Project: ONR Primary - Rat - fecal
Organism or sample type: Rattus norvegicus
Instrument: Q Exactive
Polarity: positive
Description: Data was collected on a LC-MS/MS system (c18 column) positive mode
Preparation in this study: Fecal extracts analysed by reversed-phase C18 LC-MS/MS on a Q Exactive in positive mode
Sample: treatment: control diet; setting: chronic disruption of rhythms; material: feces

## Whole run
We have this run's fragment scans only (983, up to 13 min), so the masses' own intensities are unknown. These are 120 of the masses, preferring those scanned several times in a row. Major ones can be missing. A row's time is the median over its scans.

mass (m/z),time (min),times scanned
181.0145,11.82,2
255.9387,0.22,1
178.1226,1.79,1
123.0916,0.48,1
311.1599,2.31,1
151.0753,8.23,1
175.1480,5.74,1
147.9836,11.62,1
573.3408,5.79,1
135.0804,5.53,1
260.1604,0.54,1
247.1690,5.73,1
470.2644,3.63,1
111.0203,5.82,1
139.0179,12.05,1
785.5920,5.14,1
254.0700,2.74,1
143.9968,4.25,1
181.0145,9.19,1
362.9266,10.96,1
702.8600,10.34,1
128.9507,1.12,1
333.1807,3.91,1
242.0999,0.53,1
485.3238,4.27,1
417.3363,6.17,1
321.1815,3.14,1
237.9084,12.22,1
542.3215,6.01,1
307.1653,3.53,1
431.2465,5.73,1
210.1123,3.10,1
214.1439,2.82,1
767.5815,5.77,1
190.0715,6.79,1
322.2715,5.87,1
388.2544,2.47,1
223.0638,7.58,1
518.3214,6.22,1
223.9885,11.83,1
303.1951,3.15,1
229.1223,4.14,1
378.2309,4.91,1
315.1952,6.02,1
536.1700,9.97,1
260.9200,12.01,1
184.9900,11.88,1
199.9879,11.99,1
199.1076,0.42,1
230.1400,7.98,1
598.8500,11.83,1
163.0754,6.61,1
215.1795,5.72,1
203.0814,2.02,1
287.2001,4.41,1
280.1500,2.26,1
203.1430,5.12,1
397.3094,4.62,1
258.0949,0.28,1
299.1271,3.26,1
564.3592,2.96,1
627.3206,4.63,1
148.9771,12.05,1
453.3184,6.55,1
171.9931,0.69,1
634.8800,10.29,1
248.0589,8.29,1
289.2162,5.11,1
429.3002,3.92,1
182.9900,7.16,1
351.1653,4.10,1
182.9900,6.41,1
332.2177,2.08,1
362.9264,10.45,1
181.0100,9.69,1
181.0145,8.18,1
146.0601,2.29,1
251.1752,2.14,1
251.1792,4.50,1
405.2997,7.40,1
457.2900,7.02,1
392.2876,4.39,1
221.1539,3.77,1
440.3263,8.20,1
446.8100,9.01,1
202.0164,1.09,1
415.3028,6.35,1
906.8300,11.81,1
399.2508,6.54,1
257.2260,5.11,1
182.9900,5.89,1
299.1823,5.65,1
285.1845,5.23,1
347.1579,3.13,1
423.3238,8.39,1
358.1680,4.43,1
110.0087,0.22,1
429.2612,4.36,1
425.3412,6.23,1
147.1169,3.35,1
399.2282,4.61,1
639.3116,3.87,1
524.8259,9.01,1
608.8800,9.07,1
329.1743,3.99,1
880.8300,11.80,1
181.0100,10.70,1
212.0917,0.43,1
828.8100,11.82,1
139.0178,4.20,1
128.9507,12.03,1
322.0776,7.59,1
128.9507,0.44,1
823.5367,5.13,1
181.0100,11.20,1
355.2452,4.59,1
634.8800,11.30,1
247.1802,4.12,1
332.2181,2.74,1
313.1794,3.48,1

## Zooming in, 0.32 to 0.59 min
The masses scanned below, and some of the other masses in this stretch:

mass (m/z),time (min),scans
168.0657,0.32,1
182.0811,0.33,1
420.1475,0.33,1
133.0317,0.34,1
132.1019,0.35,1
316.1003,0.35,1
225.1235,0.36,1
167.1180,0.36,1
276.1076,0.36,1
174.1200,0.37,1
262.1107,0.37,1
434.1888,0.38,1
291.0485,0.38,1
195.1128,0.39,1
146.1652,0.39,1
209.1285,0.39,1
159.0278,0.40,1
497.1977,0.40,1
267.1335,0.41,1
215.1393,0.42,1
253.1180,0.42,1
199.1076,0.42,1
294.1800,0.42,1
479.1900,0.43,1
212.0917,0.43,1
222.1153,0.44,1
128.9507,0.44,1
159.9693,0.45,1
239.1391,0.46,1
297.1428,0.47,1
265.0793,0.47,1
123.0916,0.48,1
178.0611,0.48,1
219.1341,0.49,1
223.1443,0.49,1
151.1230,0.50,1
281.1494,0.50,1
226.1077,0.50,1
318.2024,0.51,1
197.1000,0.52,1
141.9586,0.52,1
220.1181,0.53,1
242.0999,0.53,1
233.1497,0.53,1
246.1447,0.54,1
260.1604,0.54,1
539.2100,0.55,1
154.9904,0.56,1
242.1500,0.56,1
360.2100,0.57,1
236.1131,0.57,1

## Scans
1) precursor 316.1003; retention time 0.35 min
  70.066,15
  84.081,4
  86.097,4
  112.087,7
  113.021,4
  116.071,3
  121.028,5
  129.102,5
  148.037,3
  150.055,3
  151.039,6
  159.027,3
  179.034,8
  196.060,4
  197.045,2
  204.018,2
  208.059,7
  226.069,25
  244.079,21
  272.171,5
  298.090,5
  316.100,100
Likely N-Acetylmuramic Acid, CC(=O)NC1C(O)OC(CO)C(O)C1OC(C)C(=O)O or a close isomer (C11H19NO8, [M+Na]+). Confidence 0.81. Likely class: Organooxygen compounds.
Peaks: 316.100 = C11H19NNaO8+ precursor | 298.090 = C11H17NNaO7+ (loss of H2O) | 244.079 = C8H15NNaO6+ (loss of C3H4O2) | 226.069 = C8H13NNaO5+ (loss of C3H6O3) | 208.059 = C8H11NNaO4+ (loss of C3H8O4) | 197.045 = C9H9O5+ | 196.060 = C9H10NO4+ | 179.034 = C9H7O4+ | 159.027 = C4H8NaO5+ (loss of C7H11NO3) | 151.039 = C8H7O3+ | 150.055 = C8H8NO2+ | 148.037 = C6H7NNaO2+ (loss of C5H12O6) | 121.028 = C7H5O2+ | 116.071 = C5H10NO2+ | 113.021 = C3H6NaO3+ | 86.097 = C5H12N+ | 84.081 = C5H10N+ | 70.066 = C4H8N+
Candidates for C11H19NO8 [M+Na]+, with the chance of each: 0.52 N-Acetylmuramic Acid, CC(=O)NC1C(O)OC(CO)C(O)C1OC(C)C(=O)O | 0.03 CC(=O)NC1C(O)OC(CO)C(O)C1OC(=O)C(C)O | 0.45 something else

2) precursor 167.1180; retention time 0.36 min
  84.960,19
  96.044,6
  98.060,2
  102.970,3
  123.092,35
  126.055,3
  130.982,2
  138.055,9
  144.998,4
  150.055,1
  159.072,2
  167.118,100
Ion formula C9H15N2O+; adduct and structure open. This scan alone may not settle the call. Confidence 0.97.
Peaks: 167.118 = C9H15N2O+ precursor | 123.092 = C7H11N2+ (loss of C2H4O) | 98.060 = C5H8NO+ (loss of C4H7N) | 96.044 = C5H6NO+ (loss of C4H9N)

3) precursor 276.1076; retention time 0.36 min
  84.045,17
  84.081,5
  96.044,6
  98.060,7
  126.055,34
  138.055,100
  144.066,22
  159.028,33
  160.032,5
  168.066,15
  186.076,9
[M+H-H2O]+ of C11H19NO8; best candidate, uncertain: N-Acetylmuramic Acid, CC(=O)NC1C(O)OC(CO)C(O)C1OC(C)C(=O)O. Confidence 0.58. Likely class: Organooxygen compounds.
Peaks: 186.076 = C8H12NO4+ (loss of C3H6O3) | 168.066 = C8H10NO3+ (loss of C3H8O4) | 144.066 = C6H10NO3+ (loss of C5H8O4) | 138.055 = C7H8NO2+ (loss of C4H10O5) | 126.055 = C6H8NO2+ (loss of C5H10O5) | 98.060 = C5H8NO+ (loss of C6H10O6) | 96.044 = C5H6NO+ (loss of C6H12O6) | 84.081 = C5H10N+ (loss of C6H8O7) | 84.045 = C4H6NO+ (loss of C7H12O6)
Candidates, with the chance of each: 0.58 N-Acetylmuramic Acid, CC(=O)NC1C(O)OC(CO)C(O)C1OC(C)C(=O)O as [M+H-H2O]+ | 0.13 CC(O)=NC1C2OCC(O2)C(O)C1OC(C)C(=O)O as [M+H]+ | 0.29 something else

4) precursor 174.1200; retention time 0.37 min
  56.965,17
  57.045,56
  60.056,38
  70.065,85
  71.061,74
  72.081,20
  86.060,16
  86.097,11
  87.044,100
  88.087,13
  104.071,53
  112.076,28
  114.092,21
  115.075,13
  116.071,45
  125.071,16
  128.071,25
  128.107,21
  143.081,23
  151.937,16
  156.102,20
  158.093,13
No confident match or formula.

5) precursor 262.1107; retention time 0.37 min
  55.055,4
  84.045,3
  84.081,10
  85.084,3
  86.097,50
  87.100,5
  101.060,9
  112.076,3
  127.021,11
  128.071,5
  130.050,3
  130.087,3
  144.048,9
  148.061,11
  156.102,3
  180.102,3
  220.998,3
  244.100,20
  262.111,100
Best ion formula, uncertain: C11H20NO4S+. This scan alone may not settle the call. Confidence 0.75.
Peaks: 262.111 = C11H20NO4S+ precursor | 244.100 = C11H18NO3S+ (loss of H2O) | 180.102 = C10H14NO2+ | 156.102 = C8H14NO2+ (loss of C3H6O2S) | 148.061 = C5H10NO4+ (loss of C6H10S) | 144.048 = C6H10NOS+ (loss of C5H10O3) | 130.087 = C6H12NO2+ (loss of C5H8O2S) | 130.050 = C5H8NO3+ (loss of C6H12OS) | 128.071 = C6H10NO2+ (loss of C5H10O2S) | 127.021 = C6H7OS+ (loss of C5H13NO3) | 112.076 = C6H10NO+ (loss of C5H10O3S) | 101.060 = C5H9O2+ (loss of C6H11NO2S) | 86.097 = C5H12N+ (loss of C6H8O4S) | 84.081 = C5H10N+ (loss of C6H10O4S) | 84.045 = C4H6NO+ (loss of C7H14O3S) | 55.055 = C4H7+

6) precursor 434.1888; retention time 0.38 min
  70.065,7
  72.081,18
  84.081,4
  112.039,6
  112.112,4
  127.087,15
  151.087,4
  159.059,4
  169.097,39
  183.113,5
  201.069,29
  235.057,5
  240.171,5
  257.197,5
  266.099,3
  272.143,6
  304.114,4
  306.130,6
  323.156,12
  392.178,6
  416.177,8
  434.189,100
Likely formula C17H31N5O4S2 ([M+H]+, ion C17H32N5O4S2+). Confidence 0.87. Likely class: Carboxylic acids and derivatives.
Peaks: 434.189 = C17H32N5O4S2+ precursor | 416.177 = C17H30N5O3S2+ (loss of H2O) | 392.178 = C15H30N5O3S2+ (loss of C2H2O) | 323.156 = C12H27N4O2S2+ (loss of C5H5NO2) | 306.130 = C12H24N3O2S2+ (loss of C5H8N2O2) | 304.114 = C12H22N3O2S2+ (loss of C5H10N2O2) | 272.143 = C12H22N3O2S+ (loss of C5H10N2O2S) | 266.099 = C9H20N3O2S2+ (loss of C8H12N2O2) | 257.197 = C12H25N4O2+ (loss of C5H7NO2S2) | 240.171 = C12H22N3O2+ (loss of C5H10N2O2S2) | 183.113 = C9H15N2O2+ | 169.097 = C8H13N2O2+ | 159.059 = C6H11N2OS+ | 151.087 = C8H11N2O+ | 127.087 = C6H11N2O+ | 112.112 = C7H14N+ | 112.039 = C5H6NO2+ | 84.081 = C5H10N+ | 72.081 = C4H10N+ | 70.065 = C4H8N+

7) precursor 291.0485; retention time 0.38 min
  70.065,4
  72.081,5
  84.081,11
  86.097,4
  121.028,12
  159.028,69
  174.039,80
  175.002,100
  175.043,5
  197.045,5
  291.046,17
Small ions: 84.081 C5H10N+, 72.081 C4H10N+.

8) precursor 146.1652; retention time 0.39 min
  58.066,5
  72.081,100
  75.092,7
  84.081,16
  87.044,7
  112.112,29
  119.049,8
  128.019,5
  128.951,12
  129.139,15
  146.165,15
[M+H]+ of C7H19N3, probably spermidine, NCCCCNCCCN. Confidence 0.90. Likely class: Organonitrogen compounds.
Peaks: 146.165 = C7H20N3+ precursor | 129.139 = C7H17N2+ (loss of NH3) | 75.092 = C3H11N2+ (loss of C4H9N) | 72.081 = C4H10N+ (piece *CCCCN) | 58.066 = C3H8N+ (loss of C4H12N2)
Candidates for C7H19N3 [M+H]+, with the chance of each: 0.90 spermidine, NCCCCNCCCN | 0.10 something else

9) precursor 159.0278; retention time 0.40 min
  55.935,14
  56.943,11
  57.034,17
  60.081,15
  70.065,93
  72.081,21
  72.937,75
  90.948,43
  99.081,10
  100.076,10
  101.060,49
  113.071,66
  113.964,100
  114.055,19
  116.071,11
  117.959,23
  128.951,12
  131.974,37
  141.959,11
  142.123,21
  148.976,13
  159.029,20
Small ions: 57.034 C3H5O+.

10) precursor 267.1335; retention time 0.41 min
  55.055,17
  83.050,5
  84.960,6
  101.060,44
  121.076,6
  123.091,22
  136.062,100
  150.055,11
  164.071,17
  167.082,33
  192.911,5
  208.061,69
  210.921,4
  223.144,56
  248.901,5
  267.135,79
Best ion formula, uncertain: C13H19N2O4+. This ion alone may not settle the call. Confidence 0.78.
Peaks: 267.135 = C13H19N2O4+ precursor | 223.144 = C12H19N2O2+ (loss of CO2) | 208.061 = C10H10NO4+ (loss of C3H9N) | 167.082 = C8H11N2O2+ (loss of C5H8O2) | 164.071 = C9H10NO2+ (loss of C4H9NO2) | 150.055 = C8H8NO2+ (loss of C5H11NO2) | 123.091 = C7H11N2+ (loss of C6H8O4) | 121.076 = C7H9N2+ (loss of C6H10O4) | 101.060 = C5H9O2+ (loss of C8H10N2O2) | 83.050 = C5H7O+ (loss of C8H12N2O3) | 55.055 = C4H7+

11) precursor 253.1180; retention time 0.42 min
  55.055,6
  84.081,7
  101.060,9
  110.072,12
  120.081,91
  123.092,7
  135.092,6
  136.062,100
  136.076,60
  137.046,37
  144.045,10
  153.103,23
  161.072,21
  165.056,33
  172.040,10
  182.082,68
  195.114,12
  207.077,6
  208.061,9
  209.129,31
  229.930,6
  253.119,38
Likely formula C12H16N2O4 ([M+H]+, ion C12H17N2O4+). Confidence 0.88.
Peaks: 253.119 = C12H17N2O4+ precursor | 209.129 = C11H17N2O2+ (loss of CO2) | 208.061 = C10H10NO4+ (loss of C2H7N) | 207.077 = C10H11N2O3+ (loss of C2H6O) | 182.082 = C9H12NO3+ (loss of C3H5NO) | 172.040 = C10H6NO2+ | 165.056 = C9H9O3+ (loss of C3H8N2O) | 161.072 = C9H9N2O+ (loss of C3H8O3) | 153.103 = C8H13N2O+ (loss of C4H4O3) | 144.045 = C9H6NO+ | 136.076 = C8H10NO+ (loss of C4H7NO3) | 135.092 = C8H11N2+ (loss of C4H6O4) | 123.092 = C7H11N2+ (loss of C5H6O4) | 120.081 = C8H10N+ (loss of C4H7NO4) | 101.060 = C5H9O2+ (loss of C7H8N2O2) | 84.081 = C5H10N+ (loss of C7H7NO4) | 55.055 = C4H7+ (loss of C8H10N2O4)

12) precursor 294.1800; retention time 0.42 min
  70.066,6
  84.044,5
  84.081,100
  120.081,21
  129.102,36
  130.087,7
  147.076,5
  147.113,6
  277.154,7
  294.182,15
Tentatively Lysylphenylalanine, NCCCCC(N)C(=O)NC(Cc1ccccc1)C(=O)O or a related isomer (C15H23N3O3, [M+H]+). Confidence 0.58. Likely class: Carboxylic acids and derivatives.
Peaks: 294.182 = C15H24N3O3+ precursor | 277.154 = C15H21N2O3+ (loss of NH3) | 147.113 = C6H15N2O2+ (loss of C9H9NO) | 147.076 = C5H11N2O3+ (loss of C10H13N) | 130.087 = C6H12NO2+ (loss of C9H12N2O) | 129.102 = C6H13N2O+ (loss of C9H11NO2) | 120.081 = C8H10N+ (loss of C7H14N2O3) | 84.081 = C5H10N+ | 84.044 = C4H6NO+ | 70.066 = C4H8N+

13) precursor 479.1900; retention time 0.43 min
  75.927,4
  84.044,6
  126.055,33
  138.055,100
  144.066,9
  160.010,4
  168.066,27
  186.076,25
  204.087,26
Likely (NAG)(NAM)-None, CC(=O)NC1C(OC2C(CO)OC(O)C(NC(C)=O)C2OC(C)C(=O)O)OC(CO)C(O)C1O or a close isomer (C19H32N2O13, [M+H-H2O]+). Confidence 0.82. Likely class: Organooxygen compounds.
Peaks: 204.087 = C8H14NO5+ | 186.076 = C8H12NO4+ | 168.066 = C8H10NO3+ | 144.066 = C6H10NO3+ | 138.055 = C7H8NO2+ | 126.055 = C6H8NO2+ | 84.044 = C4H6NO+
Candidates, with the chance of each: 0.48 (NAG)(NAM)-None, CC(=O)NC1C(OC2C(CO)OC(O)C(NC(C)=O)C2OC(C)C(=O)O)OC(CO)C(O)C1O as [M+H-H2O]+ | 0.07 (NAG)(anNAM)-None, CC(=O)NC1C(OC2C3COC(O3)C(NC(C)=O)C2OC(C)C(=O)O)OC(CO)C(O)C1O as [M+H]+ | 0.07 beta-MurNAc-(1->4)-GlcpNAc, CC(=O)NC1C(O)OC(CO)C(OC2OC(CO)C(O)C(OC(C)C(=O)O)C2NC(C)=O)C1O as [M+H-H2O]+ | 0.03 CC(=O)NC1C(OC(=O)C(C)OC2C(O)C(CO)OC(O)C2NC(C)=O)OC(CO)C(O)C1O as [M+H-H2O]+ | 0.35 something else

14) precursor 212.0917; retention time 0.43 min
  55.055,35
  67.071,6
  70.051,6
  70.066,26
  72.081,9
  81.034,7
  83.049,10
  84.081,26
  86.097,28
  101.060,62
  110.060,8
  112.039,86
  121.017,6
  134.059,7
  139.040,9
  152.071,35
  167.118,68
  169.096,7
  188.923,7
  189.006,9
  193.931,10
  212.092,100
Likely formula C10H13NO4 ([M+H]+, ion C10H14NO4+). Confidence 0.81.
Peaks: 212.092 = C10H14NO4+ precursor | 152.071 = C8H10NO2+ (loss of C2H4O2) | 139.040 = C7H7O3+ (loss of C3H7NO) | 134.059 = C8H8NO+ (loss of C2H6O3) | 112.039 = C5H6NO2+ (loss of C5H8O2) | 110.060 = C6H8NO+ (loss of C4H6O3) | 101.060 = C5H9O2+ (loss of C5H5NO2) | 84.081 = C5H10N+ (loss of C5H4O4) | 83.049 = C5H7O+ (loss of C5H7NO3) | 81.034 = C5H5O+ (loss of C5H9NO3) | 72.081 = C4H10N+ (loss of C6H4O4) | 70.066 = C4H8N+ (loss of C6H6O4) | 55.055 = C4H7+ (loss of C6H7NO4)

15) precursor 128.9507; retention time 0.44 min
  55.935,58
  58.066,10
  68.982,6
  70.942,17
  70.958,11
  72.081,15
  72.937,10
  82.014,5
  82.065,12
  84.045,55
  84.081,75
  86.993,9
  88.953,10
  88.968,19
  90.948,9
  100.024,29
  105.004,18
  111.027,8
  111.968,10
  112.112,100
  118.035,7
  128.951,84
Unassigned.

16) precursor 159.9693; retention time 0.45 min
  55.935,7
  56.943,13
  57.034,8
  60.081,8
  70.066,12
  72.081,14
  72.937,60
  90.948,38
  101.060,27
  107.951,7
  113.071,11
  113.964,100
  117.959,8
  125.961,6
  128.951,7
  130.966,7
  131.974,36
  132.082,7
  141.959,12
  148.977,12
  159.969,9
Likely inorganic or metal-containing ion. Confidence 0.80.

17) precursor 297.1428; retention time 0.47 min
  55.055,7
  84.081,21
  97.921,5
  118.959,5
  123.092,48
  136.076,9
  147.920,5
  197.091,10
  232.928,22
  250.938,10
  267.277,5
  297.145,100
Small ions: 123.092 C7H11N2+, 84.081 C5H10N+, 55.055 C4H7+. Possible markers: 84.081 (lysine or pipecolate immonium).

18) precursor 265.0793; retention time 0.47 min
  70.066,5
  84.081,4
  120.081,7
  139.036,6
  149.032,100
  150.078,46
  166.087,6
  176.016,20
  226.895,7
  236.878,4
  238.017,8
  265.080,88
[M+Na]+ of C10H14N2O5, probably Thymidine, Cc1cn(C2CC(O)C(CO)O2)c(=O)[nH]c1=O. Confidence 0.79. Likely class: Pyrimidine nucleosides.
Peaks: 265.080 = C10H14N2NaO5+ precursor | 166.087 = C9H12NO2+ (loss of CH2NNaO3) | 149.032 = C5H6N2NaO2+ (loss of C5H8O3) | 139.036 = C5H8NaO3+ (loss of C5H6N2O2) | 120.081 = C8H10N+ (loss of C2H4NNaO5) | 84.081 = C5H10N+ (loss of C5H4NNaO5) | 70.066 = C4H8N+ (loss of C6H6NNaO5)
Candidates for C10H14N2O5 [M+Na]+, with the chance of each: 0.79 Thymidine, Cc1cn(C2CC(O)C(CO)O2)c(=O)[nH]c1=O | 0.21 something else

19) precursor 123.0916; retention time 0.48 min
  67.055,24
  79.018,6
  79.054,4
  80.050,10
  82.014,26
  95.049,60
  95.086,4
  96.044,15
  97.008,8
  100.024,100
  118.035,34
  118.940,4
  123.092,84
Best ion formula, uncertain: C7H11N2+. This scan alone may not settle the call.

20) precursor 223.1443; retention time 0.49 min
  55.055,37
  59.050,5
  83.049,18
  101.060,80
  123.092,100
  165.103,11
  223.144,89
Best ion formula, uncertain: C12H19N2O2+. Confidence 0.84.
Peaks: 223.144 = C12H19N2O2+ precursor | 165.103 = C9H13N2O+ (loss of C3H6O) | 123.092 = C7H11N2+ (loss of C5H8O2) | 101.060 = C5H9O2+ (loss of C7H10N2) | 83.049 = C5H7O+ (loss of C7H12N2O) | 59.050 = C3H7O+ (loss of C9H12N2O) | 55.055 = C4H7+ (loss of C8H12N2O2)

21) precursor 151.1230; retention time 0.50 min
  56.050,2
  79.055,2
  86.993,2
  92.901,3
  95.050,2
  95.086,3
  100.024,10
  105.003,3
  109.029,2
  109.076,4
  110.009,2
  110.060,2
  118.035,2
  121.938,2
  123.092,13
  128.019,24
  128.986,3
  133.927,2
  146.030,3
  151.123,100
Ion formula C9H15N2+; adduct and structure open. This scan alone may not settle the call.

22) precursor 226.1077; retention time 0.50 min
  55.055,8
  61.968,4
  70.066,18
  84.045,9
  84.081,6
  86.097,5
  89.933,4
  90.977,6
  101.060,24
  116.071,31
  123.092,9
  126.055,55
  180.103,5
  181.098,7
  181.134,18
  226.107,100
Likely formula C11H15NO4 ([M+H]+, ion C11H16NO4+). Confidence 0.87.
Peaks: 226.107 = C11H16NO4+ precursor | 180.103 = C10H14NO2+ (loss of CH2O2) | 126.055 = C6H8NO2+ (loss of C5H8O2) | 116.071 = C5H10NO2+ (loss of C6H6O2) | 101.060 = C5H9O2+ (loss of C6H7NO2) | 86.097 = C5H12N+ (loss of C6H4O4) | 84.081 = C5H10N+ (loss of C6H6O4) | 84.045 = C4H6NO+ (loss of C7H10O3) | 70.066 = C4H8N+ (loss of C7H8O4) | 55.055 = C4H7+ (loss of C7H9NO4)
Candidates for C11H15NO4 [M+H]+, with the chance of each: 0.09 5-(3-hydroxy-2-methyl-4-oxo-1-pyridinyl)pentanoic acid, Cc1c(O)c(=O)ccn1CCCCC(=O)O | 0.05 Cc1cc(O)cc(=O)n1CCCCC(=O)O (in silico) | 0.86 something else

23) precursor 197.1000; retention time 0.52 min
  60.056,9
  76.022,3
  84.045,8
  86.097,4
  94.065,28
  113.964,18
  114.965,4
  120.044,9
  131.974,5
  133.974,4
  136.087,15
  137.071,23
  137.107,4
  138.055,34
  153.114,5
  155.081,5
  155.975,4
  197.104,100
Small ions: 136.087 C7H10N3+, 84.045 C4H6NO+. Possible markers: 84.045 (glutamate or glutamine fragment).

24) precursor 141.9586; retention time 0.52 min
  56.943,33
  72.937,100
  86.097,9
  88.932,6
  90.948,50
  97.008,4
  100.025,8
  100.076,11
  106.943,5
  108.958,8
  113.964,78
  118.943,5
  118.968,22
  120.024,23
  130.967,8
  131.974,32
Likely inorganic or metal-containing ion. Confidence 0.80.

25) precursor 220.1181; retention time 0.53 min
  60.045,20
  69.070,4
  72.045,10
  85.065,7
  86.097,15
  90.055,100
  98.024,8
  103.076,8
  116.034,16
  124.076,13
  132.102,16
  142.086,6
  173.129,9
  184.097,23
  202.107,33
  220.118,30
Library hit: pantothenic acid; C9H17NO5; [M+H]+; CC(C)(CO)C(O)C(=O)NCCC(=O)O. Belongs to Organic oxygen compounds / Organooxygen compounds.
Peaks: 220.118 = C9H18NO5+ precursor | 202.107 = C9H16NO4+ (loss of H2O) | 184.097 = C9H14NO3+ (loss of 2 H2O) | 142.086 = C7H12NO2+ (loss of C2H6O3) | 124.076 = C7H10NO+ | 116.034 = C4H6NO3+ (piece *C(=O)NCCC(=O)O) | 103.076 = C5H11O2+ (piece *C(O)C(C)(C)CO) | 98.024 = C4H4NO2+ | 90.055 = C3H8NO2+ (loss of C6H10O3) | 86.097 = C5H12N+ (loss of C4H6O5) | 85.065 = C5H9O+ (loss of C4H9NO4) | 72.045 = C3H6NO+ (loss of C6H12O4) | 69.070 = C5H9+ (loss of C4H9NO5)

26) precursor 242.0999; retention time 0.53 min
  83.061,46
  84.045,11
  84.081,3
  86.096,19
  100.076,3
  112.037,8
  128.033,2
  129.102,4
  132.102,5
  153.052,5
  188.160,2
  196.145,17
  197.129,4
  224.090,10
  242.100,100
Appears at about the same time as scan 25, and together they fit one molecule, C9H17NO5, as [M+H]+ there and [M+Na]+ here. The ion is then C9H17NNaO5+.

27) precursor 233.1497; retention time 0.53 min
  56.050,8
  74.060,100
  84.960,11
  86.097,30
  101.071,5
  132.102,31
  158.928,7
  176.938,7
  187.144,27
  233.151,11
Likely formula C10H20N2O4 ([M+H]+, ion C10H21N2O4+). Confidence 0.97. Likely class: Carboxylic acids and derivatives.
Peaks: 233.151 = C10H21N2O4+ precursor | 187.144 = C9H19N2O2+ (loss of CH2O2) | 132.102 = C6H14NO2+ (loss of C4H7NO2) | 101.071 = C4H9N2O+ (loss of C6H12O3) | 86.097 = C5H12N+ (loss of C5H9NO4) | 74.060 = C3H8NO+ (loss of C7H13NO3) | 56.050 = C3H6N+ (loss of C7H15NO4)

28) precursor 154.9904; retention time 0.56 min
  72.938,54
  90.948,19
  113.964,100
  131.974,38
Likely inorganic or metal-containing ion. Confidence 0.80.

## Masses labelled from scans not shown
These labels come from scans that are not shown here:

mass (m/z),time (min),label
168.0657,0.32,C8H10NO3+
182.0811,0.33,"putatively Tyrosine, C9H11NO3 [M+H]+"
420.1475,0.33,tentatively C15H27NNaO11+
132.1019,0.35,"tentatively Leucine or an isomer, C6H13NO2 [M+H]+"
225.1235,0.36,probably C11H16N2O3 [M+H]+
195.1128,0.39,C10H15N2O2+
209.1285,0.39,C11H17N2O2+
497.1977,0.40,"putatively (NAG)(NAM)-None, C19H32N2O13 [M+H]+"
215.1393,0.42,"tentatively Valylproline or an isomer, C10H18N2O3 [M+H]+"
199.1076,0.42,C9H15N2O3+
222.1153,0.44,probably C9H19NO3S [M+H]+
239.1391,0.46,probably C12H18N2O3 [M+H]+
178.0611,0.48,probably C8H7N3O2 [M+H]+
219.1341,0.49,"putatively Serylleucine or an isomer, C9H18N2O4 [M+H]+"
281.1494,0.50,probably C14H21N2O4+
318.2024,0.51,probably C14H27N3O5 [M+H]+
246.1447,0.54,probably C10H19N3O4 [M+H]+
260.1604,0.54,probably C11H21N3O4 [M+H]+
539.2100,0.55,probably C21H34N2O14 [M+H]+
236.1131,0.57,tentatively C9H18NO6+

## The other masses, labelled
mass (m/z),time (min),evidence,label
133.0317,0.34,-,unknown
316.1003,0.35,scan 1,"likely N-Acetylmuramic Acid or an isomer, C11H19NO8 [M+Na]+"
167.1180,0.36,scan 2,probably C9H15N2O+
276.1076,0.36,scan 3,"tentatively N-Acetylmuramic Acid, C11H19NO8 [M+H-H2O]+"
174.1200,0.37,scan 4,unknown
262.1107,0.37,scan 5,tentatively C11H20NO4S+
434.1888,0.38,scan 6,probably C17H31N5O4S2 [M+H]+
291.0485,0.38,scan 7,unknown
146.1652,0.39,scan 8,"likely spermidine, C7H19N3 [M+H]+"
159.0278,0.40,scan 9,unknown
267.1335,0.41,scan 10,tentatively C13H19N2O4+
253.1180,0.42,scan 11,probably C12H16N2O4 [M+H]+
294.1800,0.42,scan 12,"tentatively Lysylphenylalanine or an isomer, C15H23N3O3 [M+H]+"
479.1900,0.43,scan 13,"likely (NAG)(NAM)-None or an isomer, C19H32N2O13 [M+H-H2O]+"
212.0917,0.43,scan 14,probably C10H13NO4 [M+H]+
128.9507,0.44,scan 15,unknown
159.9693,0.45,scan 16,probably an inorganic or metal-containing ion
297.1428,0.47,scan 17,unknown
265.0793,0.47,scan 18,"likely Thymidine, C10H14N2O5 [M+Na]+"
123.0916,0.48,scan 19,tentatively C7H11N2+
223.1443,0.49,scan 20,tentatively C12H19N2O2+
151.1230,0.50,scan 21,probably C9H15N2+
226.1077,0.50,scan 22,probably C11H15NO4 [M+H]+
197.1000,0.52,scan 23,unknown
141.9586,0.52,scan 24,probably an inorganic or metal-containing ion
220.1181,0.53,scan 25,"putatively pantothenic acid, C9H17NO5 [M+H]+"
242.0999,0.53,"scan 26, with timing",probably [M+Na]+ of the molecule that gives 220.1181 (putatively pantothenic acid)
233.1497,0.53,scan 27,probably C10H20N2O4 [M+H]+
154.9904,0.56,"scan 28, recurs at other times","probably an inorganic or metal-containing ion (perhaps background, or a peak's tail)"
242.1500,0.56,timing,probably [M+H-H2O]+ of the molecule that gives 260.1604 (C11H21N3O4)
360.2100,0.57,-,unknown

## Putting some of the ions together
- At 0.53 min, 2 masses probably come from one molecule, putatively pantothenic acid (C9H17NO5): 220.1181 [M+H]+ and 242.0999 [M+Na]+.
- At 0.54 min, 2 masses probably come from one molecule, C11H21N3O4: 260.1604 [M+H]+ and 242.1500 [M+H-H2O]+.